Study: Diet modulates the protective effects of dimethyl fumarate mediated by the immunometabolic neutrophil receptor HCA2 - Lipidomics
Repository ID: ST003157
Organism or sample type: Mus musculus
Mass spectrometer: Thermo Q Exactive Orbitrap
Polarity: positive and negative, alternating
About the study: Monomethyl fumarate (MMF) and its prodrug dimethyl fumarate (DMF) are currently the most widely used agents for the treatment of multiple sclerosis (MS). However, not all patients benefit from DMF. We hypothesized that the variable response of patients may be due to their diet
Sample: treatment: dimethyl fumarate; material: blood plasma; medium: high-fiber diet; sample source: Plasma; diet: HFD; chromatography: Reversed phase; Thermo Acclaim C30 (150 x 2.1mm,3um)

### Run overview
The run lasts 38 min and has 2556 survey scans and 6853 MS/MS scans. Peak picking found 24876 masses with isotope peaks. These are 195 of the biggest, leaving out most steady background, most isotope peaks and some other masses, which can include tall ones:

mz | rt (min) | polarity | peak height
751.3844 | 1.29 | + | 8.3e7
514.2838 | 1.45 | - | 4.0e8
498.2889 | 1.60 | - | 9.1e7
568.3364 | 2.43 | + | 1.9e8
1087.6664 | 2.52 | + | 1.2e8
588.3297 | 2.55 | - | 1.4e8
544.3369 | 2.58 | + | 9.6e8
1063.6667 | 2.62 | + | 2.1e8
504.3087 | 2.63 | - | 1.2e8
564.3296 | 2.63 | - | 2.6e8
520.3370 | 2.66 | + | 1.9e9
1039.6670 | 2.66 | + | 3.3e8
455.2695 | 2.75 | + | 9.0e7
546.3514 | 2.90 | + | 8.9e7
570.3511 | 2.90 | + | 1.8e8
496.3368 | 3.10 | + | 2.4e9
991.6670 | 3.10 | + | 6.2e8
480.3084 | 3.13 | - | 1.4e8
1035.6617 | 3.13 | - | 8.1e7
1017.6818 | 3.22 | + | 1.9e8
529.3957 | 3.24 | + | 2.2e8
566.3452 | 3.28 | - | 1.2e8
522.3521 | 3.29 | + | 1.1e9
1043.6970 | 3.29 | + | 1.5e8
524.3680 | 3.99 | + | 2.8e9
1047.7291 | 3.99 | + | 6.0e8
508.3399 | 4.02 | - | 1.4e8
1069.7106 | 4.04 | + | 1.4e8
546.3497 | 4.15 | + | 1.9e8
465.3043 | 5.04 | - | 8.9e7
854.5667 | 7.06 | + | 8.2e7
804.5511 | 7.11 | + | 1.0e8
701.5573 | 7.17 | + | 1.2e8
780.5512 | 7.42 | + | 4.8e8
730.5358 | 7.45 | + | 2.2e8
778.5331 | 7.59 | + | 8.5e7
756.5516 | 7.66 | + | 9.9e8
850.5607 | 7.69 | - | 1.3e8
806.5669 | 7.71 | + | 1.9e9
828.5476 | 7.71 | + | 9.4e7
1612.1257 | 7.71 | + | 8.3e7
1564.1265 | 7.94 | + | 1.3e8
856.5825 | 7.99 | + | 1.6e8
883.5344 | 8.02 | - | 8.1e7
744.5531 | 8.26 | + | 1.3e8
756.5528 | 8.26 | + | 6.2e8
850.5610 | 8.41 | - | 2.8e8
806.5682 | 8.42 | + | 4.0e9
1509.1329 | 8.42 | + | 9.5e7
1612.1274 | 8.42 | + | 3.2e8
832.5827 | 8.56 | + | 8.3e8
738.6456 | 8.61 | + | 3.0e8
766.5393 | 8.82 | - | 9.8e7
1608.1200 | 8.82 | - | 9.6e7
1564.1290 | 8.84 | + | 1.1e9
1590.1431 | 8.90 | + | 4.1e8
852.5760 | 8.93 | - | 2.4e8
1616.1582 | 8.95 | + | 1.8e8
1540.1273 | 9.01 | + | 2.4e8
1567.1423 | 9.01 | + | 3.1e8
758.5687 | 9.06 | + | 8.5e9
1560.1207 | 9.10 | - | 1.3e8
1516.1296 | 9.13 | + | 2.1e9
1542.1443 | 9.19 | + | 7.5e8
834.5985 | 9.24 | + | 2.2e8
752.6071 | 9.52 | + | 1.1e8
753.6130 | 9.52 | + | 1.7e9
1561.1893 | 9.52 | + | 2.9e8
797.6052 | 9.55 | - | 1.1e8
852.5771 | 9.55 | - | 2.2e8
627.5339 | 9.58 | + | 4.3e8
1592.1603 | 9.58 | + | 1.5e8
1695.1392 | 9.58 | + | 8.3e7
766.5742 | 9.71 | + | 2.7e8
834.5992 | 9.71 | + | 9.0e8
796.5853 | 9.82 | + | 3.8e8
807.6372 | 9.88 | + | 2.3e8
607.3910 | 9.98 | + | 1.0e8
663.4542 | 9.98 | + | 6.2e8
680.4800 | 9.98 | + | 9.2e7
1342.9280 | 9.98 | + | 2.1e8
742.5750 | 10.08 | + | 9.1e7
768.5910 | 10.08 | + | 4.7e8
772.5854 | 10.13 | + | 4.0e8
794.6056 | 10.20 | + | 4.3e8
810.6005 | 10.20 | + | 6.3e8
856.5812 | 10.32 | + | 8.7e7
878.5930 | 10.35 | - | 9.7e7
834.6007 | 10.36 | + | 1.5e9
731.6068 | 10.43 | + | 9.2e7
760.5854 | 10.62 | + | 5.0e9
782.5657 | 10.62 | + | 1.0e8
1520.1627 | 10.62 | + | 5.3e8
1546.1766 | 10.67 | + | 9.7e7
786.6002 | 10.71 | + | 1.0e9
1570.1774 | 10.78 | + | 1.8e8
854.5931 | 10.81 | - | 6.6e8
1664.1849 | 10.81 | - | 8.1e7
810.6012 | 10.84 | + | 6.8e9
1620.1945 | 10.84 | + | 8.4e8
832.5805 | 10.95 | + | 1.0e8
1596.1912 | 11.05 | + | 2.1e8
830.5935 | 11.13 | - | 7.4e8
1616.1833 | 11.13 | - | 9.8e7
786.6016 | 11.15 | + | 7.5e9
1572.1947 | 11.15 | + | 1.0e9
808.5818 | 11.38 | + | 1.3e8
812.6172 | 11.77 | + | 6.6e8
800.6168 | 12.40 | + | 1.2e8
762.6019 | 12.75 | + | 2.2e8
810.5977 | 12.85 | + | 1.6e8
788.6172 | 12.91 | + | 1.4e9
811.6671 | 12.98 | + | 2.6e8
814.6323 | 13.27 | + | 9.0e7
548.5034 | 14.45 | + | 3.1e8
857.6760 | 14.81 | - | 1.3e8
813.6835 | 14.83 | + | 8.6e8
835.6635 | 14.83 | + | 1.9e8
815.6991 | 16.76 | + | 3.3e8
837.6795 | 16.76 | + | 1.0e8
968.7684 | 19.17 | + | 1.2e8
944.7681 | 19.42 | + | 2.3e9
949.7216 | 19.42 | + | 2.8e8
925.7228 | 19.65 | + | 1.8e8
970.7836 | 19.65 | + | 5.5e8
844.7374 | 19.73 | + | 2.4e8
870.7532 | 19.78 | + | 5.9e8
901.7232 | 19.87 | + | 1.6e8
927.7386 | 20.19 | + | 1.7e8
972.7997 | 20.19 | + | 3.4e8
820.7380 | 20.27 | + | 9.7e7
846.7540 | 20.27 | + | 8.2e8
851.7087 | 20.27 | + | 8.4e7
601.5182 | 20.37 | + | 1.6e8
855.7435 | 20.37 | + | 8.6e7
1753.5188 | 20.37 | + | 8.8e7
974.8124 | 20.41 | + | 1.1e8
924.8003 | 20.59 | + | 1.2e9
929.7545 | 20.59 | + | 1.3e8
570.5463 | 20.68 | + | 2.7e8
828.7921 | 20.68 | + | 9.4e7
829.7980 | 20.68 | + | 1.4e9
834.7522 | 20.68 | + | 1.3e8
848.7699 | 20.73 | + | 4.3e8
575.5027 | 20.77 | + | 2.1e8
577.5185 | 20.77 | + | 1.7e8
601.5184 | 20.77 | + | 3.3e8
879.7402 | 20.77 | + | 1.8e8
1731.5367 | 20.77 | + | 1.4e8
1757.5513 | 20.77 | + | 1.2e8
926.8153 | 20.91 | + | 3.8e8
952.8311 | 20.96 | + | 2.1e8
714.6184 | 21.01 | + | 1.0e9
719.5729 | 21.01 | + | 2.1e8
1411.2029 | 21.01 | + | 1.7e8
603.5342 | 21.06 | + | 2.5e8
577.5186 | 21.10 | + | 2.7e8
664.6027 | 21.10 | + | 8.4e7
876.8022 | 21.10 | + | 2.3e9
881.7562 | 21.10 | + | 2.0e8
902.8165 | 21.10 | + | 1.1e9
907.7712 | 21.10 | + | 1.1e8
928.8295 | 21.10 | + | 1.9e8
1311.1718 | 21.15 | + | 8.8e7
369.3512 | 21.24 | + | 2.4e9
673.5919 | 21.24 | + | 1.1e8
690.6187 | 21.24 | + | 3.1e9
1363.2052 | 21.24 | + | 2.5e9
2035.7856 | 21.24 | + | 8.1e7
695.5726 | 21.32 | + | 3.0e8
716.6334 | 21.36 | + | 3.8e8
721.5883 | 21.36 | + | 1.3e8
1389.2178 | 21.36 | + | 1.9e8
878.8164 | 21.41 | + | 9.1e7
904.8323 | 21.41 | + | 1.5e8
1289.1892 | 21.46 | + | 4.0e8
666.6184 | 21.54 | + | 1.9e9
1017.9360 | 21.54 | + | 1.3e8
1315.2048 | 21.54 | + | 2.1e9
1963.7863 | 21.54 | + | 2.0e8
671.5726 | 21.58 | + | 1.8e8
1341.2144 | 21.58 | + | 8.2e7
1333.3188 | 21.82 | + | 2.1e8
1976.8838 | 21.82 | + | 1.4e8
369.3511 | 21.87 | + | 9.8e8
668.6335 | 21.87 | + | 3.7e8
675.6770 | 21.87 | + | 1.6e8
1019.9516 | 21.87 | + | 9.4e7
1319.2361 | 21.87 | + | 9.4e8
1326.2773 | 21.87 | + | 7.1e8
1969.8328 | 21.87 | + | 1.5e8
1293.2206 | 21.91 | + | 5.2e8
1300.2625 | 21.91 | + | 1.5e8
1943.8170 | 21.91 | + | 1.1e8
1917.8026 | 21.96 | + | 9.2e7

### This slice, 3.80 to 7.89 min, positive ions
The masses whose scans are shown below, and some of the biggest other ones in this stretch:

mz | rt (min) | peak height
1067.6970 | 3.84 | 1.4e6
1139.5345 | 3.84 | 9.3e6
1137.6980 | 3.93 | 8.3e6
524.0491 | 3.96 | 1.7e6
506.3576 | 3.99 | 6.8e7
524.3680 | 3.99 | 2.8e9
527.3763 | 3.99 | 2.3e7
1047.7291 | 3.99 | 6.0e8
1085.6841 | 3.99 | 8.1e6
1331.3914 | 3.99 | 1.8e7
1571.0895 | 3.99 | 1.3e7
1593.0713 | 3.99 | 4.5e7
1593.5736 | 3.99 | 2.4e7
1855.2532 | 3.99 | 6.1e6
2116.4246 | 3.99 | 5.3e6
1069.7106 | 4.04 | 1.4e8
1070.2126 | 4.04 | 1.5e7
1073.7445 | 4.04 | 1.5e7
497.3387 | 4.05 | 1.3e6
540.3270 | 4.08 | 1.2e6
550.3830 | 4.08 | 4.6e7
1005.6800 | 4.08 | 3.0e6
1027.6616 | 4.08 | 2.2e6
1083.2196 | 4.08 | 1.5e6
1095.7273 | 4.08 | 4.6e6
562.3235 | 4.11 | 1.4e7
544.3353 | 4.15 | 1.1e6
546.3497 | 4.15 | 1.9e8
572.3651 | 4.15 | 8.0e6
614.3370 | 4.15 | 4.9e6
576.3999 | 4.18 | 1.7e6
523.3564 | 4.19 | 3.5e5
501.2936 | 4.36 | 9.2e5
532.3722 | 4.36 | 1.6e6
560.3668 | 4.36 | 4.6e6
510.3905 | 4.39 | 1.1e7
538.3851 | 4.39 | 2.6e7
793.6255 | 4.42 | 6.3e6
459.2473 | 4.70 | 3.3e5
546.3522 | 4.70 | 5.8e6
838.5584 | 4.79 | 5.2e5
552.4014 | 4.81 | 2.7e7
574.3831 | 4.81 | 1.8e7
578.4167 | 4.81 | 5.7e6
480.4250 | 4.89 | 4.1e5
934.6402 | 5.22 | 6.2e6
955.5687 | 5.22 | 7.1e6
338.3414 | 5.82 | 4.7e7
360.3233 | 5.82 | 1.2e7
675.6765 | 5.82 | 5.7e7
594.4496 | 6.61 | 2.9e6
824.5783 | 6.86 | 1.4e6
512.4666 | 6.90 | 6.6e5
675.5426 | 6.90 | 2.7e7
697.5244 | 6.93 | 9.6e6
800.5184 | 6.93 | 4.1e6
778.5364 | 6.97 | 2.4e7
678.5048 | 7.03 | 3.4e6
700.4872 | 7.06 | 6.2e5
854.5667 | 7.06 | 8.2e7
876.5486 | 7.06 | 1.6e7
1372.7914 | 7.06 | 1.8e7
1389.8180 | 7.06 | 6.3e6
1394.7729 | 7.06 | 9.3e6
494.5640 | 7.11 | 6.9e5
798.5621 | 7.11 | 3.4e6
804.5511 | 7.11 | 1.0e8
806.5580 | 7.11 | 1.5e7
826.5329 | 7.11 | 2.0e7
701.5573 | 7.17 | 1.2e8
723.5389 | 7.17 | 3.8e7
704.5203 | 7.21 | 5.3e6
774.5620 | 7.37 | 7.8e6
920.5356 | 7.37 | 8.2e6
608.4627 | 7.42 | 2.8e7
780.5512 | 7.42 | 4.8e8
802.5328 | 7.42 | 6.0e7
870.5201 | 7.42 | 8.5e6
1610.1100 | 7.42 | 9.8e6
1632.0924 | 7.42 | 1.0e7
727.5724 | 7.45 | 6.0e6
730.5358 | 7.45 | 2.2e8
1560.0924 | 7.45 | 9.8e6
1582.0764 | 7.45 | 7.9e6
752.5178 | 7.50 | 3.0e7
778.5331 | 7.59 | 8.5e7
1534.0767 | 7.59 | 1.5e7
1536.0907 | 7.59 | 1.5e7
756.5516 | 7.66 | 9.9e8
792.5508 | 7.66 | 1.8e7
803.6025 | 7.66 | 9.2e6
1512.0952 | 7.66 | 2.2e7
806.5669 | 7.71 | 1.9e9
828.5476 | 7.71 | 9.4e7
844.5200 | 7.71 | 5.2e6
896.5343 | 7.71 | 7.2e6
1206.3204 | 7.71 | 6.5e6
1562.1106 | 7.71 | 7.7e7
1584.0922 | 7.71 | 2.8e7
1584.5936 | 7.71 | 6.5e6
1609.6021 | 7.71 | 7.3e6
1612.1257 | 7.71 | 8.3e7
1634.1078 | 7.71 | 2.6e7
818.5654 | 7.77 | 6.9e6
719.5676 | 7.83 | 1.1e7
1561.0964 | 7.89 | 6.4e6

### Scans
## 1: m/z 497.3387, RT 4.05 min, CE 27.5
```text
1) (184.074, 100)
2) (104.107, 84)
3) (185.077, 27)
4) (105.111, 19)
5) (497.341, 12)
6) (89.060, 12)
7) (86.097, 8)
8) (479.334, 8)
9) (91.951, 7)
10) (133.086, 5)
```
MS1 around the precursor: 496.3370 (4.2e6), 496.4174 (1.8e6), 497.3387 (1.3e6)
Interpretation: The ion is C24H51NO7P+. (p = 0.94) Likely class: Glycerophospholipids. The selected precursor is its M+1 isotope peak.

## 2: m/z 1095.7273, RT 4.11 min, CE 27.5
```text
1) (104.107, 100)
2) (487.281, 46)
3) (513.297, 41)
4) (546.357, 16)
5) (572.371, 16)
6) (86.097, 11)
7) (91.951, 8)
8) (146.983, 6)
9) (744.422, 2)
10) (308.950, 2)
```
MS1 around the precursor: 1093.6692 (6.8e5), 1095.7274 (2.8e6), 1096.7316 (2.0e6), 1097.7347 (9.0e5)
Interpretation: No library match. No formula scored well. Low-mass fragments fit 104.107 C5H14NO+, 86.097 C5H12N+.

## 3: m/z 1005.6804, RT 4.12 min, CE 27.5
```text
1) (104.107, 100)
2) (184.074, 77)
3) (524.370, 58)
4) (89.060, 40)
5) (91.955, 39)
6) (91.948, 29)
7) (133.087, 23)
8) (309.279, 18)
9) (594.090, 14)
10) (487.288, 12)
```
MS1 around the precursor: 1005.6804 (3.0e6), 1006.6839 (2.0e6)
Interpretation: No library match. No formula scored well. Low-mass fragments fit 104.107 C5H14NO+, 89.060 C4H9O2+.

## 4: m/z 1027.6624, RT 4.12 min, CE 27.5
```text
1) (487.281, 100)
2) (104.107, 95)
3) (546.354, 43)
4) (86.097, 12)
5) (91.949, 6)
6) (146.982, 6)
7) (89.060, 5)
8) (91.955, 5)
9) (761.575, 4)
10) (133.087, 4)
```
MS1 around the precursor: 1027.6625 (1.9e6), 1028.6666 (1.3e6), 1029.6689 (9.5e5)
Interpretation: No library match. No formula scored well. Low-mass fragments fit 104.107 C5H14NO+, 89.060 C4H9O2+, 86.097 C5H12N+.

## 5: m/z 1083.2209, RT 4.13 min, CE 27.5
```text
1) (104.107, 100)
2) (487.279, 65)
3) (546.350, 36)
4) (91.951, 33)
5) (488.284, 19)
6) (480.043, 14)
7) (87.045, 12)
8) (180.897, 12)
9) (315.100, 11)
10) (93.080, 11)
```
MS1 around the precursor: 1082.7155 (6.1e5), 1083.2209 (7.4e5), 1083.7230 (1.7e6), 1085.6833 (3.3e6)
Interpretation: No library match. No formula scored well. Low-mass fragments fit 104.107 C5H14NO+, 87.045 C4H7O2+.

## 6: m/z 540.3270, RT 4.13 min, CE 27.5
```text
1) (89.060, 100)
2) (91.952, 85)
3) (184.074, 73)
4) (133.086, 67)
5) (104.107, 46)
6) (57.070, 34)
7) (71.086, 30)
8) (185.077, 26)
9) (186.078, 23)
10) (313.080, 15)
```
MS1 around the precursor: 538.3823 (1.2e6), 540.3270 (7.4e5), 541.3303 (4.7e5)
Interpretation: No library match. No formula scored well. Low-mass fragments fit 104.107 C5H14NO+, 89.060 C4H9O2+, 71.086 C5H11+, 57.070 C4H9+.

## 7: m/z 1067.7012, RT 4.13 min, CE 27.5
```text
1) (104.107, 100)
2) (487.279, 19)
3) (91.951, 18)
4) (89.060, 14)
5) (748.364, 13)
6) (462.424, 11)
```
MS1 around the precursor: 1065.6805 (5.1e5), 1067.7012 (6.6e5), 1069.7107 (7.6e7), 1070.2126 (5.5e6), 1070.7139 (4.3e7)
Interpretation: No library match. No formula scored well. Low-mass fragments fit 104.107 C5H14NO+, 89.060 C4H9O2+.

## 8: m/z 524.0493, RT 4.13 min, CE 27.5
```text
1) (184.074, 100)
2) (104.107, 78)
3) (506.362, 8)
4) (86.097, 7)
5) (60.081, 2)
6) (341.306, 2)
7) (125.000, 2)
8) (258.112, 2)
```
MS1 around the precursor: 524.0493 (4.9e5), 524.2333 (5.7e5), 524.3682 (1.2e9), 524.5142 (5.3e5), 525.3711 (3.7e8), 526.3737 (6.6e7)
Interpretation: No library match. Candidate ion formulas, none certain: C15H19NNaO18+ 0.19. Low-mass fragments fit 104.107 C5H14NO+, 86.097 C5H12N+. The spectrum may be mixed.

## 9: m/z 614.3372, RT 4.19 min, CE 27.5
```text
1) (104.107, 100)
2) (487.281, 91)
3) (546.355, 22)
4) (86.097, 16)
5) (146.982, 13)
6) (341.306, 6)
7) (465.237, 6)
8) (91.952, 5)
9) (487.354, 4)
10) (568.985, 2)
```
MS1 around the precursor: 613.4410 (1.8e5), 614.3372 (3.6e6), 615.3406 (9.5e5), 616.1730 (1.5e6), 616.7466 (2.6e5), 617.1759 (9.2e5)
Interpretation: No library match. No formula scored well. Low-mass fragments fit 104.107 C5H14NO+, 86.097 C5H12N+.

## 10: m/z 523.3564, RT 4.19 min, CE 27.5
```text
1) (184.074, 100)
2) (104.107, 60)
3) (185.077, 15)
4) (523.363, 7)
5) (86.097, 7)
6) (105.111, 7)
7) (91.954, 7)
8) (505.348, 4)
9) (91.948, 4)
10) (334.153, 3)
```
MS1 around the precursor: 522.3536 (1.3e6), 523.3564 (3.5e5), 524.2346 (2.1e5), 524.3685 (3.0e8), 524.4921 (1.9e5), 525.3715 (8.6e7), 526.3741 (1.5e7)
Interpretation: The ion is C26H53NO7P+. (p = 0.96) Likely class: Glycerophospholipids. The selected precursor is its M+1 isotope peak.

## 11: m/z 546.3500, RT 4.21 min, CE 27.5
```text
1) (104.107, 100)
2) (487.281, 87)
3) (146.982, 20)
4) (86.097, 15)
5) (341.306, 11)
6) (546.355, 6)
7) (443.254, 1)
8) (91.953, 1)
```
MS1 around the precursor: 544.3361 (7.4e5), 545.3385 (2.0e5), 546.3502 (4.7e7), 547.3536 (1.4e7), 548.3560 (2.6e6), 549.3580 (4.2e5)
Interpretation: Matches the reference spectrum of LPC 18:0: C26H54NO7P, ion [M+Na]+. Compound class: lysophosphatidylcholine.
Peaks: 86.097: C5H12N+; 104.107: C5H14NO+; 146.982: C2H5NaO4P+; 341.306: C21H41O3+; 443.254: C21H41NaO6P+; 487.281: C23H45NaO7P+; 546.355: precursor

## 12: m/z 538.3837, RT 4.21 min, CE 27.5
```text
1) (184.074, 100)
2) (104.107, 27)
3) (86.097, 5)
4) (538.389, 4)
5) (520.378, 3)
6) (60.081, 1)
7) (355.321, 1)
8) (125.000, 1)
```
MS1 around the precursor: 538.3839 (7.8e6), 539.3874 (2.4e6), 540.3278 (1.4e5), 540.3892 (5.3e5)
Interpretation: [M+H]+ of LPC 19:0, C27H56NO7P (rule-based lipid annotation).
Peaks: 86.097: C5H12N+; 104.107: C5H14NO+; 184.074: C5H15NO4P+; 538.389: precursor

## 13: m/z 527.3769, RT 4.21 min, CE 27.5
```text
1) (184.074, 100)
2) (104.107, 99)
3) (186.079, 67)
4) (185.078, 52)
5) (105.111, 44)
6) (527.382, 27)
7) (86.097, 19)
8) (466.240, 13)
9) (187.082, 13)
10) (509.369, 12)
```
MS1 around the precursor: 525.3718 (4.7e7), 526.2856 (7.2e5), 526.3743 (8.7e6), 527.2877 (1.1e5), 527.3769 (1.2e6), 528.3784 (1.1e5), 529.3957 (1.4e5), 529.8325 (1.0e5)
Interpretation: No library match. No formula scored well. Losses from the precursor: H2O to 509.369. Low-mass fragments fit 104.107 C5H14NO+, 86.097 C5H12N+.

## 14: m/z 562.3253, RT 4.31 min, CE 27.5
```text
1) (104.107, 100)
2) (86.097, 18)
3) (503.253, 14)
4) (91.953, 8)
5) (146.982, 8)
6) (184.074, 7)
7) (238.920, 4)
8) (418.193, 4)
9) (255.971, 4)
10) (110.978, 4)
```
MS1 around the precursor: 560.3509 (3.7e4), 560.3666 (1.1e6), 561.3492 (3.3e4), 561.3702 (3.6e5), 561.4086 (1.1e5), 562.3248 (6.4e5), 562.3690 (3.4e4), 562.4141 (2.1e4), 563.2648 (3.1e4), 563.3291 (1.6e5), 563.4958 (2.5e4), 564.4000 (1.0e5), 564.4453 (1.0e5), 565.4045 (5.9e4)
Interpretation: Appears at about the same time as scan 11, and together they fit one molecule, C26H54NO7P, as [M+Na]+ there and [M+K]+ here. Likely the lipid LPC 18:0 (C26H54NO7P, [M+K]+). (p = 0.73).
Peaks: 86.097: C5H12N+; 104.107: C5H14NO+; 503.253: C23H45KO7P+

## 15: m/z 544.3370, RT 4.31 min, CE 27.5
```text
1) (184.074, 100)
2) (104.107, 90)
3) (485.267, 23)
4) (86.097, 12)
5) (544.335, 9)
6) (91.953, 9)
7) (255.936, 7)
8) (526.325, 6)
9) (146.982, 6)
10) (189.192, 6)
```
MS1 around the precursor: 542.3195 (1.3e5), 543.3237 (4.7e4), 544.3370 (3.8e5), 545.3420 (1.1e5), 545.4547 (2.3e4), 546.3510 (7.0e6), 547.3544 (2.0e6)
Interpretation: Likely the lipid LPC 20:4 (C28H50NO7P, [M+H]+). (p = 0.89).
Peaks: 86.097: C5H12N+; 104.107: C5H14NO+; 184.074: C5H15NO4P+; 485.267: C25H42O7P+; 544.335: precursor

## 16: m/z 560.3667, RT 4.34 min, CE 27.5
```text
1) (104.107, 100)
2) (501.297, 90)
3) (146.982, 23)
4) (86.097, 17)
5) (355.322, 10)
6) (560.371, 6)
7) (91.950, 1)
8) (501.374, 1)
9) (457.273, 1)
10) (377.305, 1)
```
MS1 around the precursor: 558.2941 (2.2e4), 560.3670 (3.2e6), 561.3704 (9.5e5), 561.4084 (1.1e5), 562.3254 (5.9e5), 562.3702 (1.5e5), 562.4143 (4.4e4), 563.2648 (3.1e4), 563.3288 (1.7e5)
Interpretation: Appears at about the same time as scan 12, and together they fit one molecule, C27H56NO7P, as [M+H]+ there and [M+Na]+ here. Likely the lipid LPC 19:0 (C27H56NO7P, [M+Na]+). (p = 0.89).
Peaks: 86.097: C5H12N+; 104.107: C5H14NO+; 146.982: C2H5NaO4P+; 355.322: C22H43O3+; 501.297: C24H47NaO7P+; 560.371: precursor

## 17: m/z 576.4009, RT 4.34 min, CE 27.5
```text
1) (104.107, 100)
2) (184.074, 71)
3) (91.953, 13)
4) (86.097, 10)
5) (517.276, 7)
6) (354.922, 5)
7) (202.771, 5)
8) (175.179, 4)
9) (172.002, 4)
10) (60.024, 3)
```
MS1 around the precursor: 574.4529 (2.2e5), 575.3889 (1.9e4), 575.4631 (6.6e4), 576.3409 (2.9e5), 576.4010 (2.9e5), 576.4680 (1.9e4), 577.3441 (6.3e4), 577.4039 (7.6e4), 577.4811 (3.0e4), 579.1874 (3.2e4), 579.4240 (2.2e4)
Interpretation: Likely the lipid LPC 22:2 (C30H58NO7P, [M+H]+). (p = 0.80) The spectrum may be mixed.
Peaks: 86.097: C5H12N+; 104.107: C5H14NO+; 184.074: C5H15NO4P+

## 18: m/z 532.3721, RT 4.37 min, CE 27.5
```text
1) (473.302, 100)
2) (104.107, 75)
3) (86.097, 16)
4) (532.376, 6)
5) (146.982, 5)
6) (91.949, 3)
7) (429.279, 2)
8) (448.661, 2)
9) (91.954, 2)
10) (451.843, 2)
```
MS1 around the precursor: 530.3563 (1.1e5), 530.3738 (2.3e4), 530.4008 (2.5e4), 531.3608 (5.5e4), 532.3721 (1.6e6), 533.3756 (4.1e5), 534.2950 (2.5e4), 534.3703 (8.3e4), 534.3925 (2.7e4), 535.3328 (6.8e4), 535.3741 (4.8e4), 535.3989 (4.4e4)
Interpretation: Likely the lipid LPC O-18:0 (C26H56NO6P, [M+Na]+). (p = 0.84).
Peaks: 86.097: C5H12N+; 104.107: C5H14NO+; 146.982: C2H5NaO4P+; 473.302: C23H47NaO6P+; 532.376: precursor

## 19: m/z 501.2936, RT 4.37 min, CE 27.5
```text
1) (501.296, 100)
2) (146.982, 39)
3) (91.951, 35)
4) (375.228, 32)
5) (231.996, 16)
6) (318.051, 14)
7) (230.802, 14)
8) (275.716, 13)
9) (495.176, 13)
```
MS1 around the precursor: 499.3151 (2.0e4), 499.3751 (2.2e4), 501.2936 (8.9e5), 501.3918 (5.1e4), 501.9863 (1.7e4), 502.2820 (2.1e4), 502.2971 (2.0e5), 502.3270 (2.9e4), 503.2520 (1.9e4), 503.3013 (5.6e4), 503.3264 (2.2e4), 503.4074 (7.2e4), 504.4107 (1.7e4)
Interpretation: The ion is C24H47NaO7P+. Another ion of the same compound would help confirm this.

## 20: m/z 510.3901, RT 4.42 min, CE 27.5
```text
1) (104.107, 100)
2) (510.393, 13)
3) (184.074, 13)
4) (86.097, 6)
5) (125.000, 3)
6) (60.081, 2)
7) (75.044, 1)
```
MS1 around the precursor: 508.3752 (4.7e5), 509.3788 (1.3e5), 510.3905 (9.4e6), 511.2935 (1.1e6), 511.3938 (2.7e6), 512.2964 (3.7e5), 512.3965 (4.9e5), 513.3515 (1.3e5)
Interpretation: Comes out with scan 18, and together they fit one molecule, C26H56NO6P, as [M+Na]+ there and [M+H]+ here. Lipid LPC O-18:0 (C26H56NO6P, [M+H]+), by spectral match. Compound class: ether lysophosphatidylcholine.
Peaks: 60.081: C3H10N+; 75.044: C3H7O2+; 86.097: C5H12N+; 104.107: C5H14NO+; 125.000: C2H6O4P+; 184.074: C5H15NO4P+; 510.393: precursor

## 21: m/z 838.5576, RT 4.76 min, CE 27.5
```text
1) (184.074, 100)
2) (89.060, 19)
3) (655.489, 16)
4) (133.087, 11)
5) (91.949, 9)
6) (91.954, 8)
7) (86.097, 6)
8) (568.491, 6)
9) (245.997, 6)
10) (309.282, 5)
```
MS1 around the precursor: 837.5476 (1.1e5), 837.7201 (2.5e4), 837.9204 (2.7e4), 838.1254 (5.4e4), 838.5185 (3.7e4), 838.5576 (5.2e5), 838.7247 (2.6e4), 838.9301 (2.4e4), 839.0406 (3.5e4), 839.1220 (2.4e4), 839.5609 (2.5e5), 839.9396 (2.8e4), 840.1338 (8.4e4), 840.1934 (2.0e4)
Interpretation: The ion is C46H81NO10P+. (p = 0.95). Likely class: Glycerophospholipids.
Peaks: 86.097: C5H12N+; 184.074: C5H15NO4P+; 309.282: C20H37O2+

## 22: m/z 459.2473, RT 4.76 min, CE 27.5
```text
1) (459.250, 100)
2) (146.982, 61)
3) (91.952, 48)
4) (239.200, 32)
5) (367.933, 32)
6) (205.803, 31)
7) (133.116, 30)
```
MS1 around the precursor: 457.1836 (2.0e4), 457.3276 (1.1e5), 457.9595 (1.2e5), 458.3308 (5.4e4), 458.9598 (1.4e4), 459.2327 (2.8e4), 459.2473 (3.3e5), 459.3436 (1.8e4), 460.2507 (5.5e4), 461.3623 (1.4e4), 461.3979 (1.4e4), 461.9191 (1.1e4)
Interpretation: Tentatively the lipid LPA 18:1 (C21H41O7P, [M+Na]+). (p = 0.54).
Peaks: 146.982: C2H5NaO4P+; 459.250: precursor

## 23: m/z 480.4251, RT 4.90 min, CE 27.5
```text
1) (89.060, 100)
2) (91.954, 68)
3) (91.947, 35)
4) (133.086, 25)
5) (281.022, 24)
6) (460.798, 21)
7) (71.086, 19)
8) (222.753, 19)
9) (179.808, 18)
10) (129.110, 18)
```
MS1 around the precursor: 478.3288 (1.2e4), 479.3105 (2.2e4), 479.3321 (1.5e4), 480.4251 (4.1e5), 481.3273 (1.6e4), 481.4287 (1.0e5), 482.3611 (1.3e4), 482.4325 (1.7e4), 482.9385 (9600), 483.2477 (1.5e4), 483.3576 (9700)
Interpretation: Ion formula probably C26H58NO6+. The call may need more than this one scan. Much of the strong signal is not assigned to this ion.

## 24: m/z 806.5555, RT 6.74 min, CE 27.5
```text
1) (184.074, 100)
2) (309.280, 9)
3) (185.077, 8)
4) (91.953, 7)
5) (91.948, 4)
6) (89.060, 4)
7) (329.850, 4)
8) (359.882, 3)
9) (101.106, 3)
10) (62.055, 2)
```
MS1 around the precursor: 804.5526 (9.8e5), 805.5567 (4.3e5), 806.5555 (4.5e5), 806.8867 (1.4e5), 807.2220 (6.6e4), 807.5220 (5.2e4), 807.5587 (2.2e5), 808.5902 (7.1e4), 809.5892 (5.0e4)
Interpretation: Tentatively the lipid PC 38:7 (C46H78NO8P, [M+H]+). The selected precursor is its M+2 isotope peak. (p = 0.54)

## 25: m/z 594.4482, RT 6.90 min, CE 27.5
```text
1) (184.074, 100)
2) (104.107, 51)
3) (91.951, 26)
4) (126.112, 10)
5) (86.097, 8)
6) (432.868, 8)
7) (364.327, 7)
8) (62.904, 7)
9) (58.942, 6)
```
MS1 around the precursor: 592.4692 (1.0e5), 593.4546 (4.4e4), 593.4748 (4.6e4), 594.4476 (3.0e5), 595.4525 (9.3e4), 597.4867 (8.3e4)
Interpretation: [M+H]+ of LPC 23:0, C31H64NO7P (rule-based lipid annotation). Branching and the place of the chain on the backbone are not determined.
Peaks: 86.097: C5H12N+; 104.107: C5H14NO+; 184.074: C5H15NO4P+

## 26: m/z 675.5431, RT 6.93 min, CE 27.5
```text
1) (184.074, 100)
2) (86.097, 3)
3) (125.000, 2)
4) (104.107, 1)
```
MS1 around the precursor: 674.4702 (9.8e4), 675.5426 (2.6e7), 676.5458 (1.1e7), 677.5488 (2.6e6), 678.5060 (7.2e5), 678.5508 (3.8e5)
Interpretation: Likely formula C37H75N2O6P ([M+H]+, ion C37H76N2O6P+). (p = 0.96).
Peaks: 184.074: C5H15NO4P+

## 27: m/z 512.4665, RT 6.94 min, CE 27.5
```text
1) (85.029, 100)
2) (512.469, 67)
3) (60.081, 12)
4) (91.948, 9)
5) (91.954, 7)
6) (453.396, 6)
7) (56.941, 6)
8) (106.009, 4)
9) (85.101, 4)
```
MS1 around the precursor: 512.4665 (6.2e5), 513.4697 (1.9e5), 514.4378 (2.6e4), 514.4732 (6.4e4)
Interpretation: Level 3: CAR 24:0 | C31H61NO4 | [M+H]+. The spectrum gives chain length, not branching or attachment site.
Peaks: 60.081: C3H10N+; 85.029: C4H5O2+; 453.396: C28H53O4+; 512.469: precursor

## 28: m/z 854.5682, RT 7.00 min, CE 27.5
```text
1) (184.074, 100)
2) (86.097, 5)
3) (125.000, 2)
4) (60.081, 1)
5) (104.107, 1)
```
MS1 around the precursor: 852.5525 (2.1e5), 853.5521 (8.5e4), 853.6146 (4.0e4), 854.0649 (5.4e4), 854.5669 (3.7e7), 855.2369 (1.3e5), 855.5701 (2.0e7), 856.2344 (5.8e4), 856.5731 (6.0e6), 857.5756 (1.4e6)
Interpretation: Fragments are those of a phosphatidylcholine. Mass fits PC 42:10, C50H80NO8P, as [M+H]+.
Peaks: 86.097: C5H12N+; 184.074: C5H15NO4P+

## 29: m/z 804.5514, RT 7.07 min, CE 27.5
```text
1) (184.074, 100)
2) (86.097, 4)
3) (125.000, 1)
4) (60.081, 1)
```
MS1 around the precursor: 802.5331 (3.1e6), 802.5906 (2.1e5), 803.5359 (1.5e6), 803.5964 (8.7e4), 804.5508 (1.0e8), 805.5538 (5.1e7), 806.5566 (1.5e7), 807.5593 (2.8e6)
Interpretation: Likely formula C46H78NO8P ([M+H]+, ion C46H79NO8P+). (p = 0.98). Likely class: Glycerophospholipids.
Peaks: 86.097: C5H12N+; 184.074: C5H15NO4P+

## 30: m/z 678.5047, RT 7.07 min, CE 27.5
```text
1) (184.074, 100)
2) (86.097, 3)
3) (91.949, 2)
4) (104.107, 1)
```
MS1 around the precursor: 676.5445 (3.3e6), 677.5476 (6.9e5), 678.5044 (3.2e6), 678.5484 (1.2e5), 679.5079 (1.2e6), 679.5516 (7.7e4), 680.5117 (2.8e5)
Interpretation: Likely formula C36H72NO8P ([M+H]+, ion C36H73NO8P+). (p = 1.00). Likely class: Glycerophospholipids.
Peaks: 184.074: C5H15NO4P+

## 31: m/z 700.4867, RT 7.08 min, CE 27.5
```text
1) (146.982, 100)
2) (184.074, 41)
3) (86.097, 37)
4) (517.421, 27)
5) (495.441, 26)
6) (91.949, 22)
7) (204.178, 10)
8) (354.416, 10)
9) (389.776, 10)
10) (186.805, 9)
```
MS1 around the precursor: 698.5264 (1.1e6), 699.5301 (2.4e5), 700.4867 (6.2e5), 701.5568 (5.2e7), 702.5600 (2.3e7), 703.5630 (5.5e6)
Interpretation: Elutes with scan 30, and the two masses fit one molecule, C36H72NO8P, as [M+H]+ there and [M+Na]+ here. Tentative: PC 28:0 (C36H72NO8P, [M+Na]+). Compound class: phosphatidylcholine.
Peaks: 86.097: C5H12N+; 146.982: C2H5NaO4P+

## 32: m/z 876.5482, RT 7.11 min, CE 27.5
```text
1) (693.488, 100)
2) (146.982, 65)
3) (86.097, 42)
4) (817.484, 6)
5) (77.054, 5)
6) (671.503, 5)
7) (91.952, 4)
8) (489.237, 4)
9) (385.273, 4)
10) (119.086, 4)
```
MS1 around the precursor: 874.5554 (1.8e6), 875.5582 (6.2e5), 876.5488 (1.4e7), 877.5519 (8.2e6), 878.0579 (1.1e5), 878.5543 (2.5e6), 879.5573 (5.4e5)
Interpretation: Comes out with scan 28, and together they fit one molecule, C50H80NO8P, as [M+H]+ there and [M+Na]+ here. So this ion is probably C50H80NNaO8P+.
Peaks: 86.097: C5H12N+; 146.982: C2H5NaO4P+; 489.237: C25H39NaO6P+; 817.484: C47H71NaO8P+

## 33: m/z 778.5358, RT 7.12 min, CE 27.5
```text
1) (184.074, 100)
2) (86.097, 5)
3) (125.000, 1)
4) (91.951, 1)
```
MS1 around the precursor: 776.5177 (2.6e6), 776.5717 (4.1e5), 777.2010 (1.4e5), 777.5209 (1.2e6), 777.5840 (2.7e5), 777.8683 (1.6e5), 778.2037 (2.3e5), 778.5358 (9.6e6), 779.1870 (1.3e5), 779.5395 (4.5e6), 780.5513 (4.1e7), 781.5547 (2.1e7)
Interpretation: Likely formula C44H76NO8P ([M+H]+, ion C44H77NO8P+). (p = 0.97). Likely class: Glycerophospholipids.
Peaks: 86.097: C5H12N+; 184.074: C5H15NO4P+

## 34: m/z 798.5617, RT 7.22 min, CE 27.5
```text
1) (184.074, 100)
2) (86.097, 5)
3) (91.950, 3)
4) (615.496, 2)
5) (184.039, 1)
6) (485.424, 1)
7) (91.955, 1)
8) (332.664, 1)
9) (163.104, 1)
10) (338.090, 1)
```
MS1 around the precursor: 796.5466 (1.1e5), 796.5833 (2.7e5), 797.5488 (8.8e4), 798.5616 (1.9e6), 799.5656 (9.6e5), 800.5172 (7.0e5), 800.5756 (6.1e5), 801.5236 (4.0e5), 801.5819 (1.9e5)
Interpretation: Likely the lipid PC 36:4;O (C44H80NO9P, [M+H]+). (p = 0.86).
Peaks: 86.097: C5H12N+; 184.074: C5H15NO4P+

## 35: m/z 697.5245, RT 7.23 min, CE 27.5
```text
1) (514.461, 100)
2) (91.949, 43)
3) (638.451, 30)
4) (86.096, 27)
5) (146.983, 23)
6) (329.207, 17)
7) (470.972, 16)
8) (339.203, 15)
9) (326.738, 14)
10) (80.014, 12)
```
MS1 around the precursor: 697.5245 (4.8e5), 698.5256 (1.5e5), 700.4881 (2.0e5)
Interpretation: This mass peaks at the same time as that of scan 26, and the two masses fit one molecule, C37H75N2O6P, as [M+H]+ there and [M+Na]+ here. Lipid SM 32:1;O2 (C37H75N2O6P, [M+Na]+); chains and positions are not fixed. (p = 0.97).
Peaks: 80.014: C4H2NO+; 86.096: C5H12N+; 146.983: C2H5NaO4P+; 638.451: C34H66NNaO6P+

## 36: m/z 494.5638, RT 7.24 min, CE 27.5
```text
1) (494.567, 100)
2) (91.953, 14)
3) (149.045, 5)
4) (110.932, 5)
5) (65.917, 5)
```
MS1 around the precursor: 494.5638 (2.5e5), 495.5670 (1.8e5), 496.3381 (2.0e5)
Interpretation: Likely inorganic or metal-containing ion. (p = 0.65)

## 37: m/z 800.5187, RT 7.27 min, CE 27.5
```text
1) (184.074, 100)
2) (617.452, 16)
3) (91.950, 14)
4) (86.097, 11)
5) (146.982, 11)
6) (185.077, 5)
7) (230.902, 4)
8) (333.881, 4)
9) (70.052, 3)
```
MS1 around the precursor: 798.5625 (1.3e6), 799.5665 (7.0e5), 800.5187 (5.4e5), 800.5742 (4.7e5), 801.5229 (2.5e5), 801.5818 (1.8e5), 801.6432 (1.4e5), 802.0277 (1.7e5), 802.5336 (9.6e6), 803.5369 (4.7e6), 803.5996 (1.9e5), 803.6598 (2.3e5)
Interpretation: Comes out with scan 33, and the two masses fit one molecule, C44H76NO8P, as [M+H]+ there and [M+Na]+ here. So this ion is probably C44H76NNaO8P+.
Peaks: 86.097: C5H12N+; 146.982: C2H5NaO4P+

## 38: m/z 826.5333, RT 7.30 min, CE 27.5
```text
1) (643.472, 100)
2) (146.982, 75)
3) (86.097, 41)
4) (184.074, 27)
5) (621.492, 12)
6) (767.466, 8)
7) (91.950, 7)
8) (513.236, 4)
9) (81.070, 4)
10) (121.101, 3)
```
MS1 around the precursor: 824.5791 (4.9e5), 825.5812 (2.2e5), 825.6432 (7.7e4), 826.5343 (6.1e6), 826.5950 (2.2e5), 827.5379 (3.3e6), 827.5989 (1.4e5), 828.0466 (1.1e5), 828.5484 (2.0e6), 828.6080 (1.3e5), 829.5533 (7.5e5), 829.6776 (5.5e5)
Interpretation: This mass peaks at the same time as that of scan 29, and the two masses fit one molecule, C46H78NO8P, as [M+H]+ there and [M+Na]+ here. That would make the ion C46H78NNaO8P+.
Peaks: 86.097: C5H12N+; 146.982: C2H5NaO4P+; 767.466: C43H69NaO8P+

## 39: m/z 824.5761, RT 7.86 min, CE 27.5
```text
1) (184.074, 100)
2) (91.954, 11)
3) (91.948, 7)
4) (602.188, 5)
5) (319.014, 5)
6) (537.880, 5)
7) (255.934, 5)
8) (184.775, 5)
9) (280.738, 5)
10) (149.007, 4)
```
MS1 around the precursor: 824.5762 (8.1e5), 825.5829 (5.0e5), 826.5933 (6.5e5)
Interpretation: Ion formula probably C46H83NO9P+. (p = 0.72).
Peaks: 184.074: C5H15NO4P+

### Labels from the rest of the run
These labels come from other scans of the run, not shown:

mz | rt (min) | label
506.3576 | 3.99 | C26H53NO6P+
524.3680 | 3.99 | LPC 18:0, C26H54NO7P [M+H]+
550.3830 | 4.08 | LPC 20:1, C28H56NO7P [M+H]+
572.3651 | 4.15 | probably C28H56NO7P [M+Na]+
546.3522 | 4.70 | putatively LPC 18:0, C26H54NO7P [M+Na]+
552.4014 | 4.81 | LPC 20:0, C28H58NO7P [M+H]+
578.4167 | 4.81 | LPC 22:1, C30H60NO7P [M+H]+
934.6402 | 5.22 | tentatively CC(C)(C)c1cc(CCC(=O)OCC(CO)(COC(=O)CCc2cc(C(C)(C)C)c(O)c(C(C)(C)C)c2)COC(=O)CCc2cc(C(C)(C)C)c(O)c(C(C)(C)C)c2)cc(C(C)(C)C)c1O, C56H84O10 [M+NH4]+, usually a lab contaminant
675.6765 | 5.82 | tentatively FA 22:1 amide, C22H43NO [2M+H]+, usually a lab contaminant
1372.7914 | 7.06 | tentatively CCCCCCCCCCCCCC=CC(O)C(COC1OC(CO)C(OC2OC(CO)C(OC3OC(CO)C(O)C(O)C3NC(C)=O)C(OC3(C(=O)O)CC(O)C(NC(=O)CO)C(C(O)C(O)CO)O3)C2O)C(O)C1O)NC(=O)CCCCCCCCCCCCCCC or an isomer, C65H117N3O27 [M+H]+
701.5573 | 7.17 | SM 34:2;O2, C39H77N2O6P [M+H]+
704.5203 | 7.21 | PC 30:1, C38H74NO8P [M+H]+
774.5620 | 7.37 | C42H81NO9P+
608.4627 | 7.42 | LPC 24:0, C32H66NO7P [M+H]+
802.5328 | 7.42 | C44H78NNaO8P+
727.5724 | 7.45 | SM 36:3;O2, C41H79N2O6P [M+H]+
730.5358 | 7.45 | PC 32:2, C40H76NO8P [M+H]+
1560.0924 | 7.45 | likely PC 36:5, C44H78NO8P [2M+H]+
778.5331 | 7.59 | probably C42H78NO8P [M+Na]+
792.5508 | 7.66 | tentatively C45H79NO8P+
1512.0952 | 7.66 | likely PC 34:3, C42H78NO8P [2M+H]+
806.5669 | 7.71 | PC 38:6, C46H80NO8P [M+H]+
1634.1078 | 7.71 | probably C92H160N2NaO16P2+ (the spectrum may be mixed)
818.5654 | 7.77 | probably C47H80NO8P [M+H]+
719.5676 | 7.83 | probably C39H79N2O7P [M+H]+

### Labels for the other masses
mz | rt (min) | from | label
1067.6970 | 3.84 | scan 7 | unknown
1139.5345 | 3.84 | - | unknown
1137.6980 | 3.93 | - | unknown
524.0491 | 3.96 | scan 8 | unknown
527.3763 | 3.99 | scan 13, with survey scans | probably an isotope peak of 524.3680
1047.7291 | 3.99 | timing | probably [2M+H]+ of the molecule that gives 524.3680 (LPC 18:0)
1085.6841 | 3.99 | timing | probably [2M+K]+ of the molecule that gives 524.3680 (LPC 18:0)
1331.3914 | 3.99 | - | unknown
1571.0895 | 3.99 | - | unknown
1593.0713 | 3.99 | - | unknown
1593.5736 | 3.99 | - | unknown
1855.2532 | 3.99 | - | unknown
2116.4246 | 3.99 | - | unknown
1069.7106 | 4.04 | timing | probably [2M+Na]+ of the molecule that gives 524.3680 (LPC 18:0)
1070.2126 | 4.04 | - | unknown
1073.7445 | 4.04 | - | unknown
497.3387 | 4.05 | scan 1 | perhaps an isotope peak of C24H51NO7P+
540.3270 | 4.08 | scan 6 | unknown
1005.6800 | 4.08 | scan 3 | unknown
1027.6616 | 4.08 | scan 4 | unknown
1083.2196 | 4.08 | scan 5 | unknown
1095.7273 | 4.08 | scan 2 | unknown
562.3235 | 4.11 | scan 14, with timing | probably [M+K]+ of the molecule that gives 546.3497 (putatively LPC 18:0)
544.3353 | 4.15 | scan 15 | likely LPC 20:4, C28H50NO7P [M+H]+
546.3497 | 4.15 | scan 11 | putatively LPC 18:0, C26H54NO7P [M+Na]+
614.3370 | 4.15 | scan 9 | unknown
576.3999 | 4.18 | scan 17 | likely LPC 22:2, C30H58NO7P [M+H]+ (the spectrum may be mixed)
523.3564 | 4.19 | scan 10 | perhaps an isotope peak of C26H53NO7P+
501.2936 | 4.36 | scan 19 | probably C24H47NaO7P+
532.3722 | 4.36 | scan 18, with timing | probably [M+Na]+ of the molecule that gives 510.3905 (putatively LPC O-18:0)
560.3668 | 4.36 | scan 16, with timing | probably [M+Na]+ of the molecule that gives 538.3851 (LPC 19:0)
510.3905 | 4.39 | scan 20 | putatively LPC O-18:0, C26H56NO6P [M+H]+
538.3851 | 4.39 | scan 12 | LPC 19:0, C27H56NO7P [M+H]+
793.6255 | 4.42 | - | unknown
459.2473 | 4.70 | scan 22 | tentatively LPA 18:1, C21H41O7P [M+Na]+
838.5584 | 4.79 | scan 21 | C46H81NO10P+
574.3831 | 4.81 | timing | probably [M+Na]+ of the molecule that gives 552.4014 (LPC 20:0)
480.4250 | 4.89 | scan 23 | tentatively C26H58NO6+ (the spectrum may be mixed)
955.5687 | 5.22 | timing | probably [M+K]+ of the molecule that gives 934.6402 (C56H84O10), usually a lab contaminant
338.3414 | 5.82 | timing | probably [M+H]+ of the molecule that gives 675.6765 (tentatively FA 22:1 amide), usually a lab contaminant
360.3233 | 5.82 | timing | probably [M+Na]+ of the molecule that gives 675.6765 (tentatively FA 22:1 amide), usually a lab contaminant
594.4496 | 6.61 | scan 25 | LPC 23:0, C31H64NO7P [M+H]+
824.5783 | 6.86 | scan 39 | tentatively C46H83NO9P+
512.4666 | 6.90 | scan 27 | CAR 24:0, C31H61NO4 [M+H]+
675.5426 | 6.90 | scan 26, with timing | probably [M+H]+ of the molecule that gives 697.5244 (SM 32:1;O2)
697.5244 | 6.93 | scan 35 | SM 32:1;O2, C37H75N2O6P [M+Na]+
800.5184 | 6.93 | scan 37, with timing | probably [M+Na]+ of the molecule that gives 778.5364 (C44H76NO8P)
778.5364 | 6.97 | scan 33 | probably C44H76NO8P [M+H]+
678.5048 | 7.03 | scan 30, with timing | probably [M+H]+ of the molecule that gives 700.4872 (tentatively PC 28:0 or an isomer)
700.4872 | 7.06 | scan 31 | tentatively PC 28:0 or an isomer, C36H72NO8P [M+Na]+
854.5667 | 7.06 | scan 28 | PC 42:10, C50H80NO8P [M+H]+
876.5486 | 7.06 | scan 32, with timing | probably [M+Na]+ of the molecule that gives 854.5667 (PC 42:10)
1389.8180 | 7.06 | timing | probably [M+NH4]+ of the molecule that gives 1372.7914 (C65H117N3O27)
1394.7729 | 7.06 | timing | probably [M+Na]+ of the molecule that gives 1372.7914 (C65H117N3O27)
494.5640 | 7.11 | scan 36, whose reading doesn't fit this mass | unknown
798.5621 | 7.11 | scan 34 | likely PC 36:4;O, C44H80NO9P [M+H]+
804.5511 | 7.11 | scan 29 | probably C46H78NO8P [M+H]+
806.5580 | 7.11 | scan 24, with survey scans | probably an isotope peak of 804.5511
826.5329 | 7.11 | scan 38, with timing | probably [M+Na]+ of the molecule that gives 804.5511 (C46H78NO8P)
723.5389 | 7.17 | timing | probably [M+Na]+ of the molecule that gives 701.5573 (SM 34:2;O2)
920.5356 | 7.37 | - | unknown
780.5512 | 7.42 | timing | probably [M+H]+ of the molecule that gives 1560.0924 (likely PC 36:5)
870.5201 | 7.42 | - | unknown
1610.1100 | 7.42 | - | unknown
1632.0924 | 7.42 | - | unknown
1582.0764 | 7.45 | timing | probably [2M+Na]+ of the molecule that gives 1560.0924 (likely PC 36:5)
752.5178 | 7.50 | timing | probably [M+Na]+ of the molecule that gives 730.5358 (PC 32:2)
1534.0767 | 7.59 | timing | probably [2M+Na]+ of the molecule that gives 1512.0952 (likely PC 34:3)
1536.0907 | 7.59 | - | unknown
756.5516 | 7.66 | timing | probably [M+H]+ of the molecule that gives 1512.0952 (likely PC 34:3)
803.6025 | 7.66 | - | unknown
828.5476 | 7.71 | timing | probably [M+Na]+ of the molecule that gives 806.5669 (PC 38:6)
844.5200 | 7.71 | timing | probably [M+K]+ of the molecule that gives 806.5669 (PC 38:6)
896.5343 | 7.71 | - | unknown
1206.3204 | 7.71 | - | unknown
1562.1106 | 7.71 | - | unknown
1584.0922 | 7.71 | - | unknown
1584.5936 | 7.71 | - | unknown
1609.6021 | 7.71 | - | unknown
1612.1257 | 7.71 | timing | probably [2M+H]+ of the molecule that gives 806.5669 (PC 38:6)
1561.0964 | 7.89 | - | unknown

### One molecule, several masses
- At 3.99 min, 4 masses probably come from one molecule, LPC 18:0 (C26H54NO7P): 524.3680 [M+H]+, 1047.7291 [2M+H]+, 1069.7106 [2M+Na]+ and 1085.6841 [2M+K]+.
- At 4.15 min, 2 masses probably come from one molecule, putatively LPC 18:0 (C26H54NO7P): 546.3497 [M+Na]+ and 562.3235 [M+K]+.
- At 4.39 min, 2 masses probably come from one molecule, LPC 19:0 (C27H56NO7P): 538.3851 [M+H]+ and 560.3668 [M+Na]+.
- At 4.39 min, 2 masses probably come from one molecule, putatively LPC O-18:0 (C26H56NO6P): 510.3905 [M+H]+ and 532.3722 [M+Na]+.
- At 4.81 min, 2 masses probably come from one molecule, LPC 20:0 (C28H58NO7P): 552.4014 [M+H]+ and 574.3831 [M+Na]+.
- At 5.22 min, 2 masses probably come from one molecule, tentatively CC(C)(C)c1cc(CCC(=O)OCC(CO)(COC(=O)CCc2cc(C(C)(C)C)c(O)c(C(C)(C)C)c2)COC(=O)CCc2cc(C(C)(C)C)c(O)c(C(C)(C)C)c2)cc(C(C)(C)C)c1O (C56H84O10), usually a lab contaminant: 934.6402 [M+NH4]+ and 955.5687 [M+K]+.
- At 5.82 min, 3 masses probably come from one molecule, tentatively FA 22:1 amide (C22H43NO), usually a lab contaminant: 675.6765 [2M+H]+, 338.3414 [M+H]+ and 360.3233 [M+Na]+.
- At 6.93 min, 2 masses probably come from one molecule, SM 32:1;O2 (C37H75N2O6P): 697.5244 [M+Na]+ and 675.5426 [M+H]+.
- At 6.97 min, 2 masses probably come from one molecule, C44H76NO8P: 778.5364 [M+H]+ and 800.5184 [M+Na]+.
- At 7.06 min, 2 masses probably come from one molecule, PC 42:10 (C50H80NO8P): 854.5667 [M+H]+ and 876.5486 [M+Na]+.
- At 7.06 min, 2 masses probably come from one molecule, tentatively PC 28:0 or an isomer (C36H72NO8P): 700.4872 [M+Na]+ and 678.5048 [M+H]+.
- At 7.06 min, 3 masses probably come from one molecule, tentatively CCCCCCCCCCCCCC=CC(O)C(COC1OC(CO)C(OC2OC(CO)C(OC3OC(CO)C(O)C(O)C3NC(C)=O)C(OC3(C(=O)O)CC(O)C(NC(=O)CO)C(C(O)C(O)CO)O3)C2O)C(O)C1O)NC(=O)CCCCCCCCCCCCCCC or an isomer (C65H117N3O27): 1372.7914 [M+H]+, 1394.7729 [M+Na]+ and 1389.8180 [M+NH4]+.
- At 7.11 min, 2 masses probably come from one molecule, C46H78NO8P: 804.5511 [M+H]+ and 826.5329 [M+Na]+.
- At 7.17 min, 2 masses probably come from one molecule, SM 34:2;O2 (C39H77N2O6P): 701.5573 [M+H]+ and 723.5389 [M+Na]+.
- At 7.45 min, 2 masses probably come from one molecule, PC 32:2 (C40H76NO8P): 730.5358 [M+H]+ and 752.5178 [M+Na]+.
- At 7.45 min, 3 masses probably come from one molecule, likely PC 36:5 (C44H78NO8P): 1560.0924 [2M+H]+, 780.5512 [M+H]+ and 1582.0764 [2M+Na]+.
- At 7.66 min, 3 masses probably come from one molecule, likely PC 34:3 (C42H78NO8P): 1512.0952 [2M+H]+, 756.5516 [M+H]+ and 1534.0767 [2M+Na]+.
- At 7.71 min, 4 masses probably come from one molecule, PC 38:6 (C46H80NO8P): 806.5669 [M+H]+, 828.5476 [M+Na]+, 844.5200 [M+K]+ and 1612.1257 [2M+H]+.